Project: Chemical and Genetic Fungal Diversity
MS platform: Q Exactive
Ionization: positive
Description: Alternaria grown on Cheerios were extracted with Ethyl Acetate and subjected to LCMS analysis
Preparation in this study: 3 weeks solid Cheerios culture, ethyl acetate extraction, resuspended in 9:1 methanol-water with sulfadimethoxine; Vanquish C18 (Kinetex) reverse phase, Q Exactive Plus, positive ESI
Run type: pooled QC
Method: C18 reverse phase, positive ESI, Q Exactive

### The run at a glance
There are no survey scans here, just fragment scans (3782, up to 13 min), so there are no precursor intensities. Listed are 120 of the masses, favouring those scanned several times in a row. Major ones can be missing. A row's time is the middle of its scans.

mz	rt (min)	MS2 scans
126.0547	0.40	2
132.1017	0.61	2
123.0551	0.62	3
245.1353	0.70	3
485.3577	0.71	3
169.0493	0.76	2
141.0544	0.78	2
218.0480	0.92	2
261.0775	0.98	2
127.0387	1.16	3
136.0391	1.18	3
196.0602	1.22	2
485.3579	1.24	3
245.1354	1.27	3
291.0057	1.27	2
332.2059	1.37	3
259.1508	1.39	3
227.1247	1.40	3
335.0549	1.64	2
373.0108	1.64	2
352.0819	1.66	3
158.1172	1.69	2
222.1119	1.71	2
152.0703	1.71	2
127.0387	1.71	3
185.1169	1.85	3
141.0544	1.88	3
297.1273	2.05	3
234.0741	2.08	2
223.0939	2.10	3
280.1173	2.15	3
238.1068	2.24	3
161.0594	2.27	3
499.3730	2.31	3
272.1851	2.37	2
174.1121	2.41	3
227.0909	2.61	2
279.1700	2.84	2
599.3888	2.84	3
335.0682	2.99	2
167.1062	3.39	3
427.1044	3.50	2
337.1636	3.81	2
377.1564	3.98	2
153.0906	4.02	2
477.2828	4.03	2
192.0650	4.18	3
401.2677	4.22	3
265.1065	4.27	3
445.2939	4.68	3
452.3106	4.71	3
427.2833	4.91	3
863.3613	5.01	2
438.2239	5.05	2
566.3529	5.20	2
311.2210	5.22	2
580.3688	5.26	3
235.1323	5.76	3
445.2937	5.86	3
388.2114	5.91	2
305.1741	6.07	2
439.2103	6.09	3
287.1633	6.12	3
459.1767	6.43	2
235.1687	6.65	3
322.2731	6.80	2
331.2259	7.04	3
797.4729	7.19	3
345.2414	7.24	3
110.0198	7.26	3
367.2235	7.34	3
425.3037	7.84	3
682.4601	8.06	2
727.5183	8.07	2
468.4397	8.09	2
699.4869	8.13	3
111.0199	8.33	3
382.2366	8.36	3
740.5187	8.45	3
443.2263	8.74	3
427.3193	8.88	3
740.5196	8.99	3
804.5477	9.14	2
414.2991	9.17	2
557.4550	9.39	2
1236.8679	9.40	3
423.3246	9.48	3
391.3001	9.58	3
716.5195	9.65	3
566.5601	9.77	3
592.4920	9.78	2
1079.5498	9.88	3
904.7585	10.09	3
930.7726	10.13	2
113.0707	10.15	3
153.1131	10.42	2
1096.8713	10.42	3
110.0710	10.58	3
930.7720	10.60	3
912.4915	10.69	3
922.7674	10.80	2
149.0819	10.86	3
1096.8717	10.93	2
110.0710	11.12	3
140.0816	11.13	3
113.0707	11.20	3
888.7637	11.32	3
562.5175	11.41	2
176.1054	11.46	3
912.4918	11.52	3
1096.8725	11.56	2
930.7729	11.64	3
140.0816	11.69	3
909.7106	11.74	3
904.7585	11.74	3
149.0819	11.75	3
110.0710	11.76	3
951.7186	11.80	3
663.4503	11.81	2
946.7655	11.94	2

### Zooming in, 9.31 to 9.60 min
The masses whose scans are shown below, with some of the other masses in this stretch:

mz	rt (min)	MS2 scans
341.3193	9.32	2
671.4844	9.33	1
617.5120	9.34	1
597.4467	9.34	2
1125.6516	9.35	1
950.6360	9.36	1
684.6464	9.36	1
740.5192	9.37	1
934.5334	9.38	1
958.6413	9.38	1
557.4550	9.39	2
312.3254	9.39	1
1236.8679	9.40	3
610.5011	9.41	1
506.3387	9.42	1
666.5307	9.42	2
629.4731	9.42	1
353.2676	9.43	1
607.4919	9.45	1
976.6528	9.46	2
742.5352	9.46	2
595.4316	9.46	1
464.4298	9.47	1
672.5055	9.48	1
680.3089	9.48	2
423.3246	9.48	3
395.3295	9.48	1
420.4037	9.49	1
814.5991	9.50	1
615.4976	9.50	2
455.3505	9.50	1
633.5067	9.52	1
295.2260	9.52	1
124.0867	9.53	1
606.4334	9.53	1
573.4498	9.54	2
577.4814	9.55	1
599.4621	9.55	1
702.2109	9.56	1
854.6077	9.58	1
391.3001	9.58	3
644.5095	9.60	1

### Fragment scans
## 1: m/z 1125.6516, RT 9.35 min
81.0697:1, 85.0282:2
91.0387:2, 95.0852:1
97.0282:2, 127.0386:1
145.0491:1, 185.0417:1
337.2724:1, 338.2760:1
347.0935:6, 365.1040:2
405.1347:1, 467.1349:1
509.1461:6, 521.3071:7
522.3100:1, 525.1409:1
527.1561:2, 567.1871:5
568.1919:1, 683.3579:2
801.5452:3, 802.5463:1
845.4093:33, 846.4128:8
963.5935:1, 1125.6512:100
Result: Fragments with one fitting formula: 97.0282 C5H5O2+, 91.0387 C3H7O3+, 85.0282 C4H5O2+.

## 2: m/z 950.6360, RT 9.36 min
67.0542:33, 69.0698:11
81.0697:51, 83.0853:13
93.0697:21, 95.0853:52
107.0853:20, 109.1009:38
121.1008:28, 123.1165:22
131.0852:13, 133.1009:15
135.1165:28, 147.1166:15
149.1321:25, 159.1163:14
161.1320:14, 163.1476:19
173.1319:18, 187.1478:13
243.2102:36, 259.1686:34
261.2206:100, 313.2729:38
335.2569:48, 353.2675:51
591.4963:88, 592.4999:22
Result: Fragments with one fitting formula: 173.1319 C13H17+, 163.1476 C12H19+, 161.1320 C12H17+, 159.1163 C12H15+, 149.1321 C11H17+, 147.1166 C11H15+, 135.1165 C10H15+, 133.1009 C10H13+, 131.0852 C10H11+, 123.1165 C9H15+, 121.1008 C9H13+, 109.1009 C8H13+, 107.0853 C8H11+, 95.0853 C7H11+, 93.0697 C7H9+, 83.0853 C6H11+, 81.0697 C6H9+, 69.0698 C5H9+, 67.0542 C5H7+.

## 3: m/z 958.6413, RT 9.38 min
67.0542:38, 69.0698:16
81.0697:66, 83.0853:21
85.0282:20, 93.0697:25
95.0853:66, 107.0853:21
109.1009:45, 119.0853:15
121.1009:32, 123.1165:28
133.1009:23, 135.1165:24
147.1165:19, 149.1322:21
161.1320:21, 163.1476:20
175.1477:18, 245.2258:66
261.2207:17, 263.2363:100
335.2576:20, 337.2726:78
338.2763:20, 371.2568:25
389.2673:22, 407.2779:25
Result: Fragments with one fitting formula: 163.1476 C12H19+, 161.1320 C12H17+, 149.1322 C11H17+, 147.1165 C11H15+, 135.1165 C10H15+, 133.1009 C10H13+, 123.1165 C9H15+, 121.1009 C9H13+, 119.0853 C9H11+, 109.1009 C8H13+, 107.0853 C8H11+, 95.0853 C7H11+, 93.0697 C7H9+, 85.0282 C4H5O2+, 83.0853 C6H11+, 81.0697 C6H9+, 69.0698 C5H9+, 67.0542 C5H7+.

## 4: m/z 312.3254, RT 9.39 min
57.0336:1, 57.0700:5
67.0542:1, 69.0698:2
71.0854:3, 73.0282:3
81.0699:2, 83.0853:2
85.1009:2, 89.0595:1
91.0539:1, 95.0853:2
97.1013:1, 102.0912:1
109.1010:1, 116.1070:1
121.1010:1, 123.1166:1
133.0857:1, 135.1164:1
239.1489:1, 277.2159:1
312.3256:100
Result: Likely formula C20H41NO ([M+H]+, ion C20H42NO+).
Peak assignments:
57.0336: C3H5O+
57.0700: C4H9+
67.0542: C5H7+
69.0698: C5H9+
71.0854: C5H11+
81.0699: C6H9+
83.0853: C6H11+
85.1009: C6H13+
95.0853: C7H11+
97.1013: C7H13+
102.0912: C5H12NO+
109.1010: C8H13+
116.1070: C6H14NO+
121.1010: C9H13+
123.1166: C9H15+
135.1164: C10H15+
312.3256: C20H42NO+ (precursor)

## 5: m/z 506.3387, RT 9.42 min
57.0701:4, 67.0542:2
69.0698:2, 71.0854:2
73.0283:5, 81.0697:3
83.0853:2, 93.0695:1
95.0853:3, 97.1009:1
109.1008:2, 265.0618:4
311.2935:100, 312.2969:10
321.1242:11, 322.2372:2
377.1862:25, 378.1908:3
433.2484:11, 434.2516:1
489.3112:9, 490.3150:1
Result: Ion formula probably C29H49NO4P+.

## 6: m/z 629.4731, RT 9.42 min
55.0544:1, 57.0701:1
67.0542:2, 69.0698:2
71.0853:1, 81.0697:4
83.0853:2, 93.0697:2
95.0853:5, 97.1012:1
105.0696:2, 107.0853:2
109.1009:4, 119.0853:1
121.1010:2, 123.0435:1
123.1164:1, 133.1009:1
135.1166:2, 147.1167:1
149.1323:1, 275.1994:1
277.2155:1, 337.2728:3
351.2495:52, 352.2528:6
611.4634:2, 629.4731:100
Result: Ion formula probably C37H66NaO6+.
Peak assignments:
67.0542: C5H7+
69.0698: C5H9+
81.0697: C6H9+
95.0853: C7H11+
107.0853: C8H11+
109.1009: C8H13+
121.1010: C9H13+
337.2728: C21H37O3+
351.2495: C19H36NaO4+
629.4731: C37H66NaO6+ (precursor)

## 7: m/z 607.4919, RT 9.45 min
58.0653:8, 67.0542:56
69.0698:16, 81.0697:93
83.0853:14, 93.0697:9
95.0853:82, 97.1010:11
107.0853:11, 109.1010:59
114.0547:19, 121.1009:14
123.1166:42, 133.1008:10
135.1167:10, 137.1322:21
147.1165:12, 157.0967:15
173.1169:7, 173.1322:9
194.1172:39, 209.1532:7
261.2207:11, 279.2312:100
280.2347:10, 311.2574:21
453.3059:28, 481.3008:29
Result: Ion formula probably C37H67O6+.
Peak assignments:
67.0542: C5H7+
69.0698: C5H9+
81.0697: C6H9+
83.0853: C6H11+
93.0697: C7H9+
95.0853: C7H11+
97.1010: C7H13+
107.0853: C8H11+
109.1010: C8H13+
121.1009: C9H13+
123.1166: C9H15+
133.1008: C10H13+
135.1167: C10H15+
137.1322: C10H17+
147.1165: C11H15+
173.1169: C9H17O3+
173.1322: C13H17+
209.1532: C13H21O2+
261.2207: C18H29O+
279.2312: C18H31O2+
311.2574: C19H35O3+

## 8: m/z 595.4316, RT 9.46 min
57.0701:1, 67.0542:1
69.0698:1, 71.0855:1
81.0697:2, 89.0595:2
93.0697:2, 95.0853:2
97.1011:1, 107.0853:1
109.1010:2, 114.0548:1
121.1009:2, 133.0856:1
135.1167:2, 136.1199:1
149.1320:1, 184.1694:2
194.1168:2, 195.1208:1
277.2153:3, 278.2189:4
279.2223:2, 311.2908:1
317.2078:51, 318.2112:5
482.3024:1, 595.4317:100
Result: Likely formula C36H60O5 ([M+Na]+, ion C36H60NaO5+).
Peak assignments:
81.0697: C6H9+
93.0697: C7H9+
95.0853: C7H11+
277.2153: C18H29O2+
317.2078: C18H30NaO3+
595.4317: C36H60NaO5+ (precursor)

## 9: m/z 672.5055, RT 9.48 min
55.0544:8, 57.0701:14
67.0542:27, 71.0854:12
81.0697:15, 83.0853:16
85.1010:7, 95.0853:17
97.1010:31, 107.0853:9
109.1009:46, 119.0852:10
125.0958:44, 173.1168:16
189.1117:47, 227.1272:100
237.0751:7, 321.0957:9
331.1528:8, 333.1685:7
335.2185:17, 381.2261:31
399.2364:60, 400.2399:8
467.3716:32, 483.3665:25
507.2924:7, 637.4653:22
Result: Ion formula probably C37H70NO9+.
Peak assignments:
55.0544: C4H7+
57.0701: C4H9+
67.0542: C5H7+
71.0854: C5H11+
81.0697: C6H9+
83.0853: C6H11+
85.1010: C6H13+
95.0853: C7H11+
97.1010: C7H13+
107.0853: C8H11+
109.1009: C8H13+
119.0852: C9H11+
125.0958: C8H13O+
173.1168: C9H17O3+
189.1117: C9H17O4+
227.1272: C12H19O4+
237.0751: C12H13O5+
331.1528: C19H23O5+
333.1685: C19H25O5+
399.2364: C21H35O7+
467.3716: C28H51O5+
483.3665: C28H51O6+
637.4653: C37H65O8+

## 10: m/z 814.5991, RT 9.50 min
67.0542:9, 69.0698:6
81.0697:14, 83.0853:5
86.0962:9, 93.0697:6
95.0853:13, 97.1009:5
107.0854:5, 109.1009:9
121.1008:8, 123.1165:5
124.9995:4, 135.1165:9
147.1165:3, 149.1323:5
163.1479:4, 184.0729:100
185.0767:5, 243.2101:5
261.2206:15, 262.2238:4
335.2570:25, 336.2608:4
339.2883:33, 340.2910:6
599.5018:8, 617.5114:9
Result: Fragments with one fitting formula: 135.1165 C10H15+, 121.1008 C9H13+, 109.1009 C8H13+, 107.0854 C8H11+, 95.0853 C7H11+, 93.0697 C7H9+, 86.0962 C5H12N+, 83.0853 C6H11+, 81.0697 C6H9+, 69.0698 C5H9+, 67.0542 C5H7+.

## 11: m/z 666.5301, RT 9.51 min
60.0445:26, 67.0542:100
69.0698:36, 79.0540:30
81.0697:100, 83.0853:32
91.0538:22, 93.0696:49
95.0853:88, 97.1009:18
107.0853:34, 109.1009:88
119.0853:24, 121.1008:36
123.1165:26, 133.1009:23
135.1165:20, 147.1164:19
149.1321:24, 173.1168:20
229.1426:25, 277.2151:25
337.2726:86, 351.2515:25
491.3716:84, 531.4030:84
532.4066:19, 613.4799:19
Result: Ion formula probably C39H72NO7+. Another ion of the same compound would help confirm this.
Peak assignments:
67.0542: C5H7+
69.0698: C5H9+
79.0540: C6H7+
81.0697: C6H9+
83.0853: C6H11+
91.0538: C7H7+
93.0696: C7H9+
95.0853: C7H11+
97.1009: C7H13+
107.0853: C8H11+
109.1009: C8H13+
119.0853: C9H11+
121.1008: C9H13+
123.1165: C9H15+
133.1009: C10H13+
135.1165: C10H15+
147.1164: C11H15+
149.1321: C11H17+
173.1168: C9H17O3+
229.1426: C12H21O4+
277.2151: C18H29O2+
337.2726: C21H37O3+
351.2515: C21H35O4+
491.3716: C30H51O5+
613.4799: C39H65O5+

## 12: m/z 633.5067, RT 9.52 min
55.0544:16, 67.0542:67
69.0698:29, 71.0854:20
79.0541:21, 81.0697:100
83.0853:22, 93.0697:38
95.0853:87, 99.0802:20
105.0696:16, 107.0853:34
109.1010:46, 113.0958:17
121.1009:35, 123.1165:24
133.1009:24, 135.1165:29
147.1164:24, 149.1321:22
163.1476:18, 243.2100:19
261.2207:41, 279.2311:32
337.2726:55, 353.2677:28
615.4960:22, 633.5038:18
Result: Ion formula probably C39H69O6+.
Peak assignments:
55.0544: C4H7+
67.0542: C5H7+
69.0698: C5H9+
71.0854: C5H11+
79.0541: C6H7+
81.0697: C6H9+
83.0853: C6H11+
93.0697: C7H9+
95.0853: C7H11+
99.0802: C6H11O+
105.0696: C8H9+
107.0853: C8H11+
109.1010: C8H13+
113.0958: C7H13O+
121.1009: C9H13+
123.1165: C9H15+
133.1009: C10H13+
135.1165: C10H15+
147.1164: C11H15+
149.1321: C11H17+
163.1476: C12H19+
243.2100: C18H27+
261.2207: C18H29O+
279.2311: C18H31O2+
337.2726: C21H37O3+
353.2677: C21H37O4+
615.4960: C39H67O5+
633.5038: C39H69O6+ (precursor)

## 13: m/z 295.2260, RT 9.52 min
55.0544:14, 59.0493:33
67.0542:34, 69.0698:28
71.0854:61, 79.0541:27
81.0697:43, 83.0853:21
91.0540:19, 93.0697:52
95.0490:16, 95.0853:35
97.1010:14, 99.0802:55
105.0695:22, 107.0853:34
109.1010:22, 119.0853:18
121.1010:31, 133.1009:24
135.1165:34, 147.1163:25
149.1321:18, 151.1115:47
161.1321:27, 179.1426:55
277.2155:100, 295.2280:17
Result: A weak lead: FA 18:3;O, C18H30O3, [M+H]+.
Peak assignments:
55.0544: C4H7+
59.0493: C3H7O+
67.0542: C5H7+
69.0698: C5H9+
71.0854: C5H11+
79.0541: C6H7+
81.0697: C6H9+
83.0853: C6H11+
91.0540: C7H7+
93.0697: C7H9+
95.0490: C6H7O+
95.0853: C7H11+
97.1010: C7H13+
99.0802: C6H11O+
105.0695: C8H9+
107.0853: C8H11+
109.1010: C8H13+
119.0853: C9H11+
121.1010: C9H13+
133.1009: C10H13+
135.1165: C10H15+
147.1163: C11H15+
149.1321: C11H17+
151.1115: C10H15O+
161.1321: C12H17+
179.1426: C12H19O+
277.2155: C18H29O2+
295.2280: C18H31O3+ (precursor)

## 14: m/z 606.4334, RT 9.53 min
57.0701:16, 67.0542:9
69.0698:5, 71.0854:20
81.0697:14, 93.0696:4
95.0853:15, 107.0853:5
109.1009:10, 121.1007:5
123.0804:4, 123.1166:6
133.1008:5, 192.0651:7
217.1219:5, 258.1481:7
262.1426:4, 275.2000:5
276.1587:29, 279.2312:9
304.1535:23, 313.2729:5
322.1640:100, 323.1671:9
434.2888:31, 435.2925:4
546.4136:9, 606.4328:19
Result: Ion formula probably C33H61NNaO7+. Another ion of the same compound would help confirm this.
Peak assignments:
57.0701: C4H9+
67.0542: C5H7+
69.0698: C5H9+
71.0854: C5H11+
81.0697: C6H9+
93.0696: C7H9+
95.0853: C7H11+
107.0853: C8H11+
109.1009: C8H13+
121.1007: C9H13+
123.1166: C9H15+
133.1008: C10H13+
192.0651: C10H10NO3+
217.1219: C14H17O2+
258.1481: C16H20NO2+
262.1426: C15H20NO3+
275.2000: C18H27O2+
276.1587: C16H22NO3+
279.2312: C18H31O2+
304.1535: C17H22NO4+
313.2729: C19H37O3+
322.1640: C17H24NO5+
606.4328: C33H61NNaO7+ (precursor)

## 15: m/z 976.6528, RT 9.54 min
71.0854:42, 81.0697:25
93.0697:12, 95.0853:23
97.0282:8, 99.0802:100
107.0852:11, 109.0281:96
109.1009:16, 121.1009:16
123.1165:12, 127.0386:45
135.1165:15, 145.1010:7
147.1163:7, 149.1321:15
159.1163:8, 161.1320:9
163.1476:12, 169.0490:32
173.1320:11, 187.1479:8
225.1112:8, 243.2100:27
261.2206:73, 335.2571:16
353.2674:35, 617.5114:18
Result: Fragments with one fitting formula: 173.1320 C13H17+, 163.1476 C12H19+, 161.1320 C12H17+, 159.1163 C12H15+, 149.1321 C11H17+, 147.1163 C11H15+, 145.1010 C11H13+, 135.1165 C10H15+, 127.0386 C6H7O3+, 123.1165 C9H15+, 121.1009 C9H13+, 109.1009 C8H13+, 109.0281 C6H5O2+, 107.0852 C8H11+, 99.0802 C6H11O+, 97.0282 C5H5O2+, 95.0853 C7H11+, 93.0697 C7H9+, 81.0697 C6H9+, 71.0854 C5H11+.

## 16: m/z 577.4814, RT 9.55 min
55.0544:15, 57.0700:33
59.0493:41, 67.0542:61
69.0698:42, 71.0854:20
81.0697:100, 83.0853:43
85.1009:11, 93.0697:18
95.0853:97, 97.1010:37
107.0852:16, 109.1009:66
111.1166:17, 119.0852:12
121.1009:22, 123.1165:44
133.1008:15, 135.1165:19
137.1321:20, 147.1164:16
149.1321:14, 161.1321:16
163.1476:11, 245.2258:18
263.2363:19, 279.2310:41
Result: Ion formula probably C36H65O5+. A better scan would help confirm this.
Peak assignments:
55.0544: C4H7+
57.0700: C4H9+
59.0493: C3H7O+
67.0542: C5H7+
69.0698: C5H9+
71.0854: C5H11+
81.0697: C6H9+
83.0853: C6H11+
85.1009: C6H13+
93.0697: C7H9+
95.0853: C7H11+
97.1010: C7H13+
107.0852: C8H11+
109.1009: C8H13+
111.1166: C8H15+
119.0852: C9H11+
121.1009: C9H13+
123.1165: C9H15+
133.1008: C10H13+
135.1165: C10H15+
137.1321: C10H17+
147.1164: C11H15+
149.1321: C11H17+
161.1321: C12H17+
163.1476: C12H19+
245.2258: C18H29+
263.2363: C18H31O+
279.2310: C18H31O2+

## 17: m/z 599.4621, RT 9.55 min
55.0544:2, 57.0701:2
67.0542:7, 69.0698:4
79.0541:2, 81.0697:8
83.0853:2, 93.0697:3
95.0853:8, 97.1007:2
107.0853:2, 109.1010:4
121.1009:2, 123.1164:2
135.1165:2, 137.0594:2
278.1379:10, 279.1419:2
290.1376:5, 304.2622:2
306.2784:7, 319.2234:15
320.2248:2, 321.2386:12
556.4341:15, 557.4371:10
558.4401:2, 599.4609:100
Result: Ion formula probably C36H64NaO5+.
Peak assignments:
55.0544: C4H7+
57.0701: C4H9+
67.0542: C5H7+
69.0698: C5H9+
79.0541: C6H7+
81.0697: C6H9+
83.0853: C6H11+
93.0697: C7H9+
95.0853: C7H11+
97.1007: C7H13+
107.0853: C8H11+
109.1010: C8H13+
121.1009: C9H13+
123.1164: C9H15+
135.1165: C10H15+
137.0594: C8H9O2+
319.2234: C18H32NaO3+
321.2386: C18H34NaO3+
599.4609: C36H64NaO5+ (precursor)

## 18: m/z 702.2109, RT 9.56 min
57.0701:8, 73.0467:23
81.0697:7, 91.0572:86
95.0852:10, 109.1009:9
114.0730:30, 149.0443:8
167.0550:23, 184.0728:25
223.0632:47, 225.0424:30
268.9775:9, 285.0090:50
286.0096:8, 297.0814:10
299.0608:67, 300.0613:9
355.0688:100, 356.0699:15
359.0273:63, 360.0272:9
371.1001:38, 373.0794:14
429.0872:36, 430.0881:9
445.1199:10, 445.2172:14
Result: Reads as siloxane background ion.

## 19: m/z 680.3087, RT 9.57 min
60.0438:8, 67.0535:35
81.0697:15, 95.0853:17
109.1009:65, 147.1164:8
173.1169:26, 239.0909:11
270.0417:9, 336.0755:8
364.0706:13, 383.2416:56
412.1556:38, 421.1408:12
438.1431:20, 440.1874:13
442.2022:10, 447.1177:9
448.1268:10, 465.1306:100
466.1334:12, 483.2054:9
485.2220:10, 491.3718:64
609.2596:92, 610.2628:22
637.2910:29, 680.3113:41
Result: Fragments with one fitting formula: 173.1169 C9H17O3+, 147.1164 C11H15+, 109.1009 C8H13+, 95.0853 C7H11+, 81.0697 C6H9+, 67.0535 C5H7+, 60.0438 C2H6NO+.

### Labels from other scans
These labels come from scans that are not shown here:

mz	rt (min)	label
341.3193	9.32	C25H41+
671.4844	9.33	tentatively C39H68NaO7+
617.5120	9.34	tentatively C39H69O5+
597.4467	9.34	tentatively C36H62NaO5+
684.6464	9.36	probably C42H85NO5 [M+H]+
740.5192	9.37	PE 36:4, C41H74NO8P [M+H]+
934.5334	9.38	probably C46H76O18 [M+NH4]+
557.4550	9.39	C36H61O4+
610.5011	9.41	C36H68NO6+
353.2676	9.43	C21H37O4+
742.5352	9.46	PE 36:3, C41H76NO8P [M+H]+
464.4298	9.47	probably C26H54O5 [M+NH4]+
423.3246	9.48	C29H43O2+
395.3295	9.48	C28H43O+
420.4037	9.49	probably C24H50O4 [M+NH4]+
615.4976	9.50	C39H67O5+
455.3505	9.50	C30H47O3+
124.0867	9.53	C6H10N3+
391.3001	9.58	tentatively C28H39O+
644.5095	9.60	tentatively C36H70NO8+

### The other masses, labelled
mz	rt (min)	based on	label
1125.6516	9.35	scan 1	not assigned
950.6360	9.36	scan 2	not assigned
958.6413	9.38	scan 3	not assigned
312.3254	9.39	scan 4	probably C20H41NO [M+H]+
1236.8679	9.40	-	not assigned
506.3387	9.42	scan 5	tentatively C29H49NO4P+
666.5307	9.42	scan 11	tentatively C39H72NO7+
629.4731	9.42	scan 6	tentatively C37H66NaO6+
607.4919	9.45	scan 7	tentatively C37H67O6+
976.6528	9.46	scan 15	not assigned
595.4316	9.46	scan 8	probably C36H60O5 [M+Na]+
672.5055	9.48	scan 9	tentatively C37H70NO9+
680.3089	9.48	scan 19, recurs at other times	not assigned (perhaps background, or a peak's tail)
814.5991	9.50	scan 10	not assigned
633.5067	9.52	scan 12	tentatively C39H69O6+
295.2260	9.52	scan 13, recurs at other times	tentatively FA 18:3;O, C18H30O3 [M+H]+ (perhaps background, or a peak's tail)
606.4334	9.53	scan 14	tentatively C33H61NNaO7+
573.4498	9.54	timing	probably [M+H]+ of the molecule that gives 595.4316 (C36H60O5)
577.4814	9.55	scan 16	tentatively C36H65O5+
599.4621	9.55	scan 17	tentatively C36H64NaO5+
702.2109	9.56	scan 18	probably a siloxane background ion
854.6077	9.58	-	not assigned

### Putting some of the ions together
- At 9.46 min, 2 masses probably come from one molecule, C36H60O5: 595.4316 [M+Na]+ and 573.4498 [M+H]+.